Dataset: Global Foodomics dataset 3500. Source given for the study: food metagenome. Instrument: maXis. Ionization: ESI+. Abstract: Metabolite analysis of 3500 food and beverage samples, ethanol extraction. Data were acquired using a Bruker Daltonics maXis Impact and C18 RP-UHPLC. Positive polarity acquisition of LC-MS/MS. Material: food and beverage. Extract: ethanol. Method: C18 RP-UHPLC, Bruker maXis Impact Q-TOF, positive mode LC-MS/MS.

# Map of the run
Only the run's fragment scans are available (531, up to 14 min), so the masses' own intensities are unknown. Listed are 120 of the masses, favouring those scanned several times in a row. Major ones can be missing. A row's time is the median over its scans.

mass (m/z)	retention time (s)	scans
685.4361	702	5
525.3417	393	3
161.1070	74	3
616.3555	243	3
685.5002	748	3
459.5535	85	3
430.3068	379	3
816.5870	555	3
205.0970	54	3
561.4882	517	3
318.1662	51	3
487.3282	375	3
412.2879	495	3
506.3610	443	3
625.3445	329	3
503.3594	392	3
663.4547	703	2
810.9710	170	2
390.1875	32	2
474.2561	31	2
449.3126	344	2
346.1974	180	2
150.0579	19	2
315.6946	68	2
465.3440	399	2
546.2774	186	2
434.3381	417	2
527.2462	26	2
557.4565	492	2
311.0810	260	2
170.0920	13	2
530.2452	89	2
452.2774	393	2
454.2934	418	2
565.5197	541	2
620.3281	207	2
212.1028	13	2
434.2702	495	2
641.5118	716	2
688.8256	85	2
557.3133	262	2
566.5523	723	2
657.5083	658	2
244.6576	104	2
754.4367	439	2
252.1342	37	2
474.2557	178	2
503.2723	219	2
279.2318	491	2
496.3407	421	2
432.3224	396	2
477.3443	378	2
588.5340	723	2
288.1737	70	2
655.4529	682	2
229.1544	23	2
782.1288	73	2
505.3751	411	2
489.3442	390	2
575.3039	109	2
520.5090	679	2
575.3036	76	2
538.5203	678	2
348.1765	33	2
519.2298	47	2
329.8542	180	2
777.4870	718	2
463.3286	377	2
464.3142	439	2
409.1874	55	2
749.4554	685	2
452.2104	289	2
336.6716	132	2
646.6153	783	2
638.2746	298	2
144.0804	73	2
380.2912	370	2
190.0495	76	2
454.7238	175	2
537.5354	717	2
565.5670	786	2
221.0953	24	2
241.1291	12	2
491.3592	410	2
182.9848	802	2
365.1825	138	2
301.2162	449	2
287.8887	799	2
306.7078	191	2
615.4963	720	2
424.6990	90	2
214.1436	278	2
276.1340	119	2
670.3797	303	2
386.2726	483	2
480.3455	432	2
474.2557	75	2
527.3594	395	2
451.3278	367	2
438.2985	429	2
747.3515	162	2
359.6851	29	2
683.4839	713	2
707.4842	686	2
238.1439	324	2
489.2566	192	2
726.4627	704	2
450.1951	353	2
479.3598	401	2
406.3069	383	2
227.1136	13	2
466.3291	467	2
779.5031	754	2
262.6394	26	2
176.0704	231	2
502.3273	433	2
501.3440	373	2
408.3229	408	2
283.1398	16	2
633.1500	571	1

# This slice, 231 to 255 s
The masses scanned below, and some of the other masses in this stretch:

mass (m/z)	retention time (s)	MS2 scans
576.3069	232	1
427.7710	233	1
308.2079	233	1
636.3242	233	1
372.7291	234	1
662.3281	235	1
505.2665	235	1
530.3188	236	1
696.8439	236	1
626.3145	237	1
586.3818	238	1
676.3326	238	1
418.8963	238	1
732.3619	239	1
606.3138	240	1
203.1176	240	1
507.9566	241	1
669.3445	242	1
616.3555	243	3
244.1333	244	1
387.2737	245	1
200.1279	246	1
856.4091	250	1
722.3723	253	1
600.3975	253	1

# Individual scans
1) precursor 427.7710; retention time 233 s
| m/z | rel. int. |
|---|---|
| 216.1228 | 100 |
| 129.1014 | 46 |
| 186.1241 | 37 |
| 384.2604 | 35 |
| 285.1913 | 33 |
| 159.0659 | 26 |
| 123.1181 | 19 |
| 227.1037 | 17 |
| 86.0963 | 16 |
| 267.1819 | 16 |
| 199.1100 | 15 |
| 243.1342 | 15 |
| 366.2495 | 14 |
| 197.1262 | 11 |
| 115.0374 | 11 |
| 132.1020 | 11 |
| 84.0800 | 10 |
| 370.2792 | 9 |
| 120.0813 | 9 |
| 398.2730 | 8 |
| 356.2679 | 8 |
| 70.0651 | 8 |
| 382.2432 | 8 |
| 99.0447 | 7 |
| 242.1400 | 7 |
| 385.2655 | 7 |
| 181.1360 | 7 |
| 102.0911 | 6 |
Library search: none. Formula: undetermined. By mass alone: 132.1020 C6H14NO2+, 120.0813 C8H10N+, 99.0447 C5H7O2+, 86.0963 C5H12N+, 84.0800 C5H10N+, 70.0651 C4H8N+. Often a marker: 86.0963 (leucine or isoleucine immonium); isomers are possible.

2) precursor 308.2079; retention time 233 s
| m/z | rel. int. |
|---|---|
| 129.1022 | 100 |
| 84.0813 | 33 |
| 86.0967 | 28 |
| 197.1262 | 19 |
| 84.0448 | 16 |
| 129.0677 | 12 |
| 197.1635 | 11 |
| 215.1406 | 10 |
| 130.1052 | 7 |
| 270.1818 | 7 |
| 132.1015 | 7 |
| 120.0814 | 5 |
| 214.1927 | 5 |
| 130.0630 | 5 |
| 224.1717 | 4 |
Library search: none. Candidate ion formulas, none certain: C15H26N5O2+, score 0.50. By mass alone: 129.1022 C6H13N2O+, 86.0967 C5H12N+, 84.0813 C5H10N+, 84.0448 C4H6NO+. Often a marker: 86.0967 (leucine or isoleucine immonium), 84.0813 (lysine or pipecolate immonium), 84.0448 (glutamate or glutamine fragment); isomers are possible.

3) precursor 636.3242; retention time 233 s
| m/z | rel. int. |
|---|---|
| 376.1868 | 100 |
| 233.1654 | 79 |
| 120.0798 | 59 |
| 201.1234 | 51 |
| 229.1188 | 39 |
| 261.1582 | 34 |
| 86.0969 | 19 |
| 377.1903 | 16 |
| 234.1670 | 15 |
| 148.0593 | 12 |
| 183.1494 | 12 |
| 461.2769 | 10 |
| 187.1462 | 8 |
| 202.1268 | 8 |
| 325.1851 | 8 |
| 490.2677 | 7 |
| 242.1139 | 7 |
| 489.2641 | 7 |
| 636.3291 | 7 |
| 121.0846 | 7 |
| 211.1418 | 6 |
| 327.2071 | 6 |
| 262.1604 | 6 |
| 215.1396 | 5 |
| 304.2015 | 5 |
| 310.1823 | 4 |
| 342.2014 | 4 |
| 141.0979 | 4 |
Best ion formula, uncertain: C30H46N5O10+.
Candidates for C30H45N5O10 [M+H]+, with the chance of each: 13% CC(C)CC(NC(=O)C(N)Cc1ccccc1)C(=O)NC(CCC(=O)O)C(=O)NC(CCC(=O)O)C(=O)NC(C(=O)O)C(C)C; 5% CCC(C)C(NC(=O)C(Cc1ccccc1)NC(=O)C(N)CCCCNC(=O)CCC(=O)O)C(=O)NC(CCC(=O)O)C(=O)O (in silico); 3% CCC(C)C(NC(=O)C(N)CC(=O)O)C(=O)NC(C(=O)NC(Cc1ccccc1)C(=O)NC(CCC(=O)O)C(=O)O)C(C)CC (in silico); 79% something else
Peak formulas, by exact mass: 636.3291: C30H46N5O10+ precursor; 376.1868: C19H26N3O5+; 342.2014: C16H28N3O5+; 327.2071: C20H27N2O2+; 304.2015: C17H26N3O2+; 242.1139: C10H16N3O4+; 233.1654: C14H21N2O+; 229.1188: C10H17N2O4+; 215.1396: C10H19N2O3+; 201.1234: C9H17N2O3+; 183.1494: C10H19N2O+; 148.0593: C5H10NO4+; 120.0798: C8H10N+; 86.0969: C5H12N+

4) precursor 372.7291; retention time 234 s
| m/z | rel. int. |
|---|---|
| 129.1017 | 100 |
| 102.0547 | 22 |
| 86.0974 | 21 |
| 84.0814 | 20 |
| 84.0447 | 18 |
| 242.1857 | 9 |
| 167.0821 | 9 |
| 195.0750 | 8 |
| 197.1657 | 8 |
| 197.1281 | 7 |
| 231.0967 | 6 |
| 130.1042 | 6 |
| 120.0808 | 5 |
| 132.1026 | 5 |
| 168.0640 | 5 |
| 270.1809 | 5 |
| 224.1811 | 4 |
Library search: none. Formula: undetermined. By mass alone: 132.1026 C6H14NO2+, 120.0808 C8H10N+, 102.0547 C4H8NO2+, 84.0814 C5H10N+, 84.0447 C4H6NO+. Often a marker: 84.0814 (lysine or pipecolate immonium), 84.0447 (glutamate or glutamine fragment); isomers are possible.

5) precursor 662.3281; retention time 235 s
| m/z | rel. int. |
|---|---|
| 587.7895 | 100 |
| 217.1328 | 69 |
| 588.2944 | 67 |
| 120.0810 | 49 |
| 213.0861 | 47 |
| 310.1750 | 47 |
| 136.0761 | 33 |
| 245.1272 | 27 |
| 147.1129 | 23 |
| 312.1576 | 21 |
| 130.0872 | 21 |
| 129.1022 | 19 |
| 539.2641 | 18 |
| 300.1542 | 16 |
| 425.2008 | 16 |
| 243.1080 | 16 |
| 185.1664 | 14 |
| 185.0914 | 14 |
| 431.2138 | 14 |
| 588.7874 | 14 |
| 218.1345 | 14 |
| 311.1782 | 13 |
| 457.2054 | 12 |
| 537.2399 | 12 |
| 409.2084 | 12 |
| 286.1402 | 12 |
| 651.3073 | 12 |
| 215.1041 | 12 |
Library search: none. Formula: undetermined. By mass alone: 136.0761 C8H10NO+, 129.1022 C6H13N2O+, 120.0810 C8H10N+. Often a marker: 136.0761 (tyrosine immonium), 120.0810 (phenylalanine immonium); isomers are possible.

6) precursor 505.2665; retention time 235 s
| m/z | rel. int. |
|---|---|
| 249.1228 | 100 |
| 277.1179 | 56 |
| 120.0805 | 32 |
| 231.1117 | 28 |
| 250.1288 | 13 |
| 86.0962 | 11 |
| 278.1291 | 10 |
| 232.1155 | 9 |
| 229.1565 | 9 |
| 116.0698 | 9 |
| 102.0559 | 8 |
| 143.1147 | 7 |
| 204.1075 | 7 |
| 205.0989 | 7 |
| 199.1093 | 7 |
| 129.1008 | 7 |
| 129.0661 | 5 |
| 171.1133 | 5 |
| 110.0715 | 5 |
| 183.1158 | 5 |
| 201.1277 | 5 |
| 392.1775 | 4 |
Best ion formula, uncertain: C25H37N4O7+.
Peak formulas, by exact mass: 277.1179: C14H17N2O4+; 249.1228: C13H17N2O3+; 231.1117: C13H15N2O2+; 201.1277: C14H17O+; 183.1158: C14H15+; 171.1133: C8H15N2O2+; 129.0661: C5H9N2O2+; 120.0805: C8H10N+; 116.0698: C5H10NO2+; 110.0715: C5H8N3+; 86.0962: C5H12N+

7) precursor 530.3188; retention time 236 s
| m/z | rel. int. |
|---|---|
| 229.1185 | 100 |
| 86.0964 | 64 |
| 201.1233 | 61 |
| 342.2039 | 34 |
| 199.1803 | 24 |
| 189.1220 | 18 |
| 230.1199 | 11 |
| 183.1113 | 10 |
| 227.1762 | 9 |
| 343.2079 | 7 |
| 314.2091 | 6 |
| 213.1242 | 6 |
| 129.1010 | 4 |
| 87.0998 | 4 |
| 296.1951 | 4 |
C24H44N5O8+; most likely C24H43N5O8 as [M+H]+. No structure assigned.
Peak formulas, by exact mass: 296.1951: C15H26N3O3+; 229.1185: C10H17N2O4+; 227.1762: C12H23N2O2+; 213.1242: C10H17N2O3+; 201.1233: C9H17N2O3+; 199.1803: C11H23N2O+; 183.1113: C7H13N5O+•; 86.0964: C5H12N+

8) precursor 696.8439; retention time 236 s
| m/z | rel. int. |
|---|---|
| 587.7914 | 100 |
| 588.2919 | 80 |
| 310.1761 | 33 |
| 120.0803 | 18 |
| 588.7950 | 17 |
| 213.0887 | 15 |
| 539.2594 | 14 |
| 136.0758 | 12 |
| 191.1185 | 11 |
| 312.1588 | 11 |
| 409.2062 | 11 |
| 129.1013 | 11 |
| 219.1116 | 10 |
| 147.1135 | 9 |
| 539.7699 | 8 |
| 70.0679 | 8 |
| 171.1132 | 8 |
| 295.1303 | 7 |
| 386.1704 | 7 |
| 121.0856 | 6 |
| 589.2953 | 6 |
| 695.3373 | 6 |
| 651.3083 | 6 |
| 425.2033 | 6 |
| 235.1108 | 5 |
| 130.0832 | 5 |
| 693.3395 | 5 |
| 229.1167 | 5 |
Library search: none. Formula: undetermined. By mass alone: 136.0758 C8H10NO+, 120.0803 C8H10N+. Often a marker: 120.0803 (phenylalanine immonium); isomers are possible.

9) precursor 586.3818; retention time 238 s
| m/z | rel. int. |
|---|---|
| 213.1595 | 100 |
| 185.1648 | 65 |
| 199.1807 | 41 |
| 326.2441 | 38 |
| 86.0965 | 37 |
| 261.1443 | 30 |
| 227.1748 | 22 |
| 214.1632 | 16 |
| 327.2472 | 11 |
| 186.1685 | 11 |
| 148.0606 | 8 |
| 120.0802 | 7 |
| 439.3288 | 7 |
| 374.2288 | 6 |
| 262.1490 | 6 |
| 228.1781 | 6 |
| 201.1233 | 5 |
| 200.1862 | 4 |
Best ion formula, uncertain: C28H52N5O8+.
Peak formulas, by exact mass: 374.2288: C17H32N3O6+; 326.2441: C17H32N3O3+; 261.1443: C11H21N2O5+; 227.1748: C12H23N2O2+; 213.1595: C11H21N2O2+; 201.1233: C9H17N2O3+; 199.1807: C11H23N2O+; 185.1648: C10H21N2O+; 120.0802: C8H10N+; 86.0965: C5H12N+

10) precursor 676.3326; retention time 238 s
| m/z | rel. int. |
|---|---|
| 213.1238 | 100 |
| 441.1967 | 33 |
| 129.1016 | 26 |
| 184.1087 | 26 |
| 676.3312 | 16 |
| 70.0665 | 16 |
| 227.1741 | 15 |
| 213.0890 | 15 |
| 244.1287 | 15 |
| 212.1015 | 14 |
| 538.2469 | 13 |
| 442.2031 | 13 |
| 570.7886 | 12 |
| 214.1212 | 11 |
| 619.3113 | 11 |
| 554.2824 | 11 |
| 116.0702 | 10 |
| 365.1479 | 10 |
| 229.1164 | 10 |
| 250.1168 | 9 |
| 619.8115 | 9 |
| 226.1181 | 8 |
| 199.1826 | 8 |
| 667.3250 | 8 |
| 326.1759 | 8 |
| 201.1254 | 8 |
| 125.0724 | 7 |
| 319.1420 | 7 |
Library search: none. Formula: undetermined. By mass alone: 116.0702 C5H10NO2+.

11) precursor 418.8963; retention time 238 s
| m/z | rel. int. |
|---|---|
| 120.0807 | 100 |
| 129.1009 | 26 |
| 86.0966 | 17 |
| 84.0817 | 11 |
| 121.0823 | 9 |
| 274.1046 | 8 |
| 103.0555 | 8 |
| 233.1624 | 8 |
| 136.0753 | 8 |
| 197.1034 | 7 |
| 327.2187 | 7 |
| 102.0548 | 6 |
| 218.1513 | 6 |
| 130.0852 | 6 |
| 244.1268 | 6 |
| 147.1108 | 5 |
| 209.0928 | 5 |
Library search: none. Formula: undetermined. By mass alone: 120.0807 C8H10N+, 102.0548 C4H8NO2+, 86.0966 C5H12N+. Often a marker: 120.0807 (phenylalanine immonium), 86.0966 (leucine or isoleucine immonium); isomers are possible.

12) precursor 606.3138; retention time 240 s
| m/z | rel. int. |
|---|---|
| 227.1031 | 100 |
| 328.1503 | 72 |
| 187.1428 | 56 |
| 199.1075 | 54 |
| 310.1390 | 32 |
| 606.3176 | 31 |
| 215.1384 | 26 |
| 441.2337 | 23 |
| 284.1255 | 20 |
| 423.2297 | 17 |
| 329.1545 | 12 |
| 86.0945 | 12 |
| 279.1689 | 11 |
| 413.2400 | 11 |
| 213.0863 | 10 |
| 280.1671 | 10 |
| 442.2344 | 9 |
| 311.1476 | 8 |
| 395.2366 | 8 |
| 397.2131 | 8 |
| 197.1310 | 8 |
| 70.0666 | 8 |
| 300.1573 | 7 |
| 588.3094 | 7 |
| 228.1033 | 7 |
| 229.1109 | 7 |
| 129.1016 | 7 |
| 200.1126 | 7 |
C29H44N5O9+; most likely C29H43N5O9 as [M+H]+. No structure assigned.
Candidates for C29H43N5O9 [M+H]+, with the chance of each: 11% CCC(C)C(NC(=O)C(NC(=O)C(CCC(=O)O)NC(=O)C1CCCN1)C(C)O)C(=O)NC(Cc1ccccc1)C(=O)O (in silico); 5% CC(C)CC(NC(=O)C(NC(=O)C(CCC(=O)O)NC(=O)C1CCCN1)C(C)O)C(=O)NC(Cc1ccccc1)C(=O)O (in silico); 84% something else
Peak formulas, by exact mass: 606.3176: C29H44N5O9+ precursor; 441.2337: C20H33N4O7+; 413.2400: C19H33N4O6+; 397.2131: C23H29N2O4+; 328.1503: C14H22N3O6+; 311.1476: C16H23O6+; 310.1390: C14H20N3O5+; 279.1689: C15H23N2O3+; 227.1031: C10H15N2O4+; 215.1384: C10H19N2O3+; 213.0863: C9H13N2O4+; 199.1075: C9H15N2O3+; 129.1016: C6H13N2O+

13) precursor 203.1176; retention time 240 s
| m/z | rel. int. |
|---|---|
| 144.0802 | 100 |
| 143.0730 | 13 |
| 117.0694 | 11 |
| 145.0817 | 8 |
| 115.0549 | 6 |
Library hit: N-Acetyltryptamine; C12H14N2O; [M+H]+; c1(CCNC(C)=O)c[nH]c2ccccc12.
Peak formulas, by exact mass: 144.0802: C10H10N+ from *CCc1c[nH]c2ccccc12; 143.0730: C10H9N+•; 117.0694: C9H9+ loss of C3H6N2O; 115.0549: C9H7+ loss of C3H8N2O

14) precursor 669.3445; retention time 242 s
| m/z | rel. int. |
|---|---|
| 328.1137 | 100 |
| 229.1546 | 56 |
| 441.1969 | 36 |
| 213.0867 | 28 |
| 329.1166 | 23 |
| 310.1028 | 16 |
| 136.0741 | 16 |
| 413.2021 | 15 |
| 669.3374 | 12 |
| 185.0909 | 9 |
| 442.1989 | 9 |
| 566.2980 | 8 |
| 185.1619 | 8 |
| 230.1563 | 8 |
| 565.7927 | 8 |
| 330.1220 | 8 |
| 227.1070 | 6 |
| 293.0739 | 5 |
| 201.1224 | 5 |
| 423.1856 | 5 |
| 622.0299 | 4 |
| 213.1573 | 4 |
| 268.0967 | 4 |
C30H49N6O11+; most likely C30H48N6O11 as [M+H]+. No structure assigned.
Peak formulas, by exact mass: 669.3374: C30H49N6O11+ precursor; 441.1969: C19H29N4O8+; 328.1137: C13H18N3O7+; 310.1028: C13H16N3O6+; 268.0967: C16H14NO3+; 229.1546: C11H21N2O3+; 227.1070: C15H15O2+; 201.1224: C9H17N2O3+; 185.0909: C8H13N2O3+; 136.0741: C6H8N4+•

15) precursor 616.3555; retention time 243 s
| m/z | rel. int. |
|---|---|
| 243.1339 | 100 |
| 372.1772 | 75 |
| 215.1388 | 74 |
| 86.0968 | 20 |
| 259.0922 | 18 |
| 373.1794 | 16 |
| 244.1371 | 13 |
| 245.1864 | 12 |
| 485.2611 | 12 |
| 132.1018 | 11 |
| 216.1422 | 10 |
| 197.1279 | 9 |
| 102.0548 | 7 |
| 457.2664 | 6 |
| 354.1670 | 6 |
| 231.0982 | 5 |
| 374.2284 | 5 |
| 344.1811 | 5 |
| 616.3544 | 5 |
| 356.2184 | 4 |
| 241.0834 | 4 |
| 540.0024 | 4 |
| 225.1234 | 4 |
C28H50N5O10+; most likely C28H49N5O10 as [M+H]+. No structure assigned.
Peak formulas, by exact mass: 616.3544: C28H50N5O10+ precursor; 374.2284: C17H32N3O6+; 372.1772: C16H26N3O7+; 356.2184: C17H30N3O5+; 344.1811: C15H26N3O6+; 259.0922: C10H15N2O6+; 245.1864: C12H25N2O3+; 243.1339: C11H19N2O4+; 231.0982: C9H15N2O5+; 225.1234: C11H17N2O3+; 215.1388: C10H19N2O3+; 197.1279: C10H17N2O2+; 132.1018: C6H14NO2+; 102.0548: C4H8NO2+; 86.0968: C5H12N+

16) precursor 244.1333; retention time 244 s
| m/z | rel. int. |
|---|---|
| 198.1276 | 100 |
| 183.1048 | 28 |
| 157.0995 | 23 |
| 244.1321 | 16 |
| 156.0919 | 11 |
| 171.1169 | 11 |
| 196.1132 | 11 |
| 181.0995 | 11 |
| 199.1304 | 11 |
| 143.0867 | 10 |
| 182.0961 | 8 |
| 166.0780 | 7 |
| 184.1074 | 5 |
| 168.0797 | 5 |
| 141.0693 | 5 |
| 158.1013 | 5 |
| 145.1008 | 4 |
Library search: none. Candidate ion formulas, none certain: C15H18NO2+, score 0.92. The first would be C15H17NO2 as [M+H]+. If C15H18NO2+: fragments: 198.1276 C14H16N+, 182.0961 C13H12N+, 171.1169 C13H15+, 168.0797 C12H10N+, 145.1008 C11H13+, 141.0693 C11H9+. Losses from the precursor: CH2O2 to 198.1276.

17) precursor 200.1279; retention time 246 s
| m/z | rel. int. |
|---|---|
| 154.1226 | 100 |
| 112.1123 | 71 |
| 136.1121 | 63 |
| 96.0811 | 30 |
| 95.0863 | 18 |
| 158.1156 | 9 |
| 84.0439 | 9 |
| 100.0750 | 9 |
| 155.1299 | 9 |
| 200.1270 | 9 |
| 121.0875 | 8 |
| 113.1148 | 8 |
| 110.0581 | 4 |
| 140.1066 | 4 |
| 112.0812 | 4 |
C10H18NO3+; most likely C10H17NO3 as [M+H]+. No structure assigned. Class: Carboxylic acids and derivatives.
Candidates for C10H17NO3 [M+H]+, with the chance of each: 45% 3-methyl-2-[[(Z)-4-oxopent-2-en-2-yl]amino]butanoic acid, CC(=O)C=C(C)NC(C(=O)O)C(C)C; 55% something else
Peak formulas, by exact mass: 200.1270: C10H18NO3+ precursor; 154.1226: C9H16NO+ loss of CH2O2; 140.1066: C8H14NO+ loss of C2H4O2; 136.1121: C9H14N+ loss of CH2O2 + H2O; 112.1123: C7H14N+ loss of C3H4O3; 100.0750: C5H10NO+; 96.0811: C6H10N+; 95.0863: C7H11+; 84.0439: C4H6NO+

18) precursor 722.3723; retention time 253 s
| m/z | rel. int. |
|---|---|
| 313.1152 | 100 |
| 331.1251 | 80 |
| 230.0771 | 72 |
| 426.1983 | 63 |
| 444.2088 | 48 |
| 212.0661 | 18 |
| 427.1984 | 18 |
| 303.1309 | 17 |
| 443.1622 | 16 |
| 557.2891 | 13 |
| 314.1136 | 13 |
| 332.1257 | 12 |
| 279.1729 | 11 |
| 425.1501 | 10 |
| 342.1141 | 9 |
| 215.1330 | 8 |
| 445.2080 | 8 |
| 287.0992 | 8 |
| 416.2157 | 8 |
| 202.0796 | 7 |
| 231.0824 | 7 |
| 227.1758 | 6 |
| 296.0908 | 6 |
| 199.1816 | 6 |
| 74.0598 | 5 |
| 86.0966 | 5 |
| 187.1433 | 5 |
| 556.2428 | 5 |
C33H52N7O11+; most likely C33H51N7O11 as [M+H]+. No structure assigned. Class: Carboxylic acids and derivatives.
Peak formulas, by exact mass: 444.2088: C18H30N5O8+; 425.1501: C14H25N4O11+; 331.1251: C12H19N4O7+; 296.0908: C17H14NO4+; 287.0992: C10H15N4O6+; 279.1729: C20H23O+; 227.1758: C12H23N2O2+; 212.0661: C8H10N3O4+; 187.1433: C9H19N2O2+; 86.0966: C5H12N+; 74.0598: C3H8NO+

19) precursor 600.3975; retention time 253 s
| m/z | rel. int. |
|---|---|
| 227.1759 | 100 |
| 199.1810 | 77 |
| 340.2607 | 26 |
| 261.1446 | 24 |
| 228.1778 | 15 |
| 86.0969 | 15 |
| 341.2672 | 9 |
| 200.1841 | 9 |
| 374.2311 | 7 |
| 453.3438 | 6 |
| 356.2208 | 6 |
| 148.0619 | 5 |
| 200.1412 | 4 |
C29H54N5O8+; most likely C29H53N5O8 as [M+H]+. No structure assigned.
Peak formulas, by exact mass: 341.2672: C20H37O4+; 261.1446: C11H21N2O5+; 227.1759: C12H23N2O2+; 199.1810: C11H23N2O+; 148.0619: C6H6N5+; 86.0969: C5H12N+

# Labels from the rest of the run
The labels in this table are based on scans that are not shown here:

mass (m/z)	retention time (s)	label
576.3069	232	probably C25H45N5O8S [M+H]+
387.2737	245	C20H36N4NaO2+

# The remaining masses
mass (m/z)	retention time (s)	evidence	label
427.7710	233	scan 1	not assigned
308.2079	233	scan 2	not assigned
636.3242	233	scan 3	tentatively C30H46N5O10+
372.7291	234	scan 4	not assigned
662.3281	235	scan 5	not assigned
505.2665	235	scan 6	tentatively C25H37N4O7+
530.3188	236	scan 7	probably C24H43N5O8 [M+H]+
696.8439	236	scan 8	not assigned
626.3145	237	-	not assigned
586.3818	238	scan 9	tentatively C28H52N5O8+
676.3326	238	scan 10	not assigned
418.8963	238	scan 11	not assigned
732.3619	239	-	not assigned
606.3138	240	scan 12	probably C29H43N5O9 [M+H]+
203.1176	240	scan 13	putatively N-Acetyltryptamine, C12H14N2O [M+H]+
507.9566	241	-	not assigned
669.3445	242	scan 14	probably C30H48N6O11 [M+H]+
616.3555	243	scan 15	probably C28H49N5O10 [M+H]+
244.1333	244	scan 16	not assigned
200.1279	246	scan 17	probably C10H17NO3 [M+H]+
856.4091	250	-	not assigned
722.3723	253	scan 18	probably C33H51N7O11 [M+H]+
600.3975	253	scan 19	probably C29H53N5O8 [M+H]+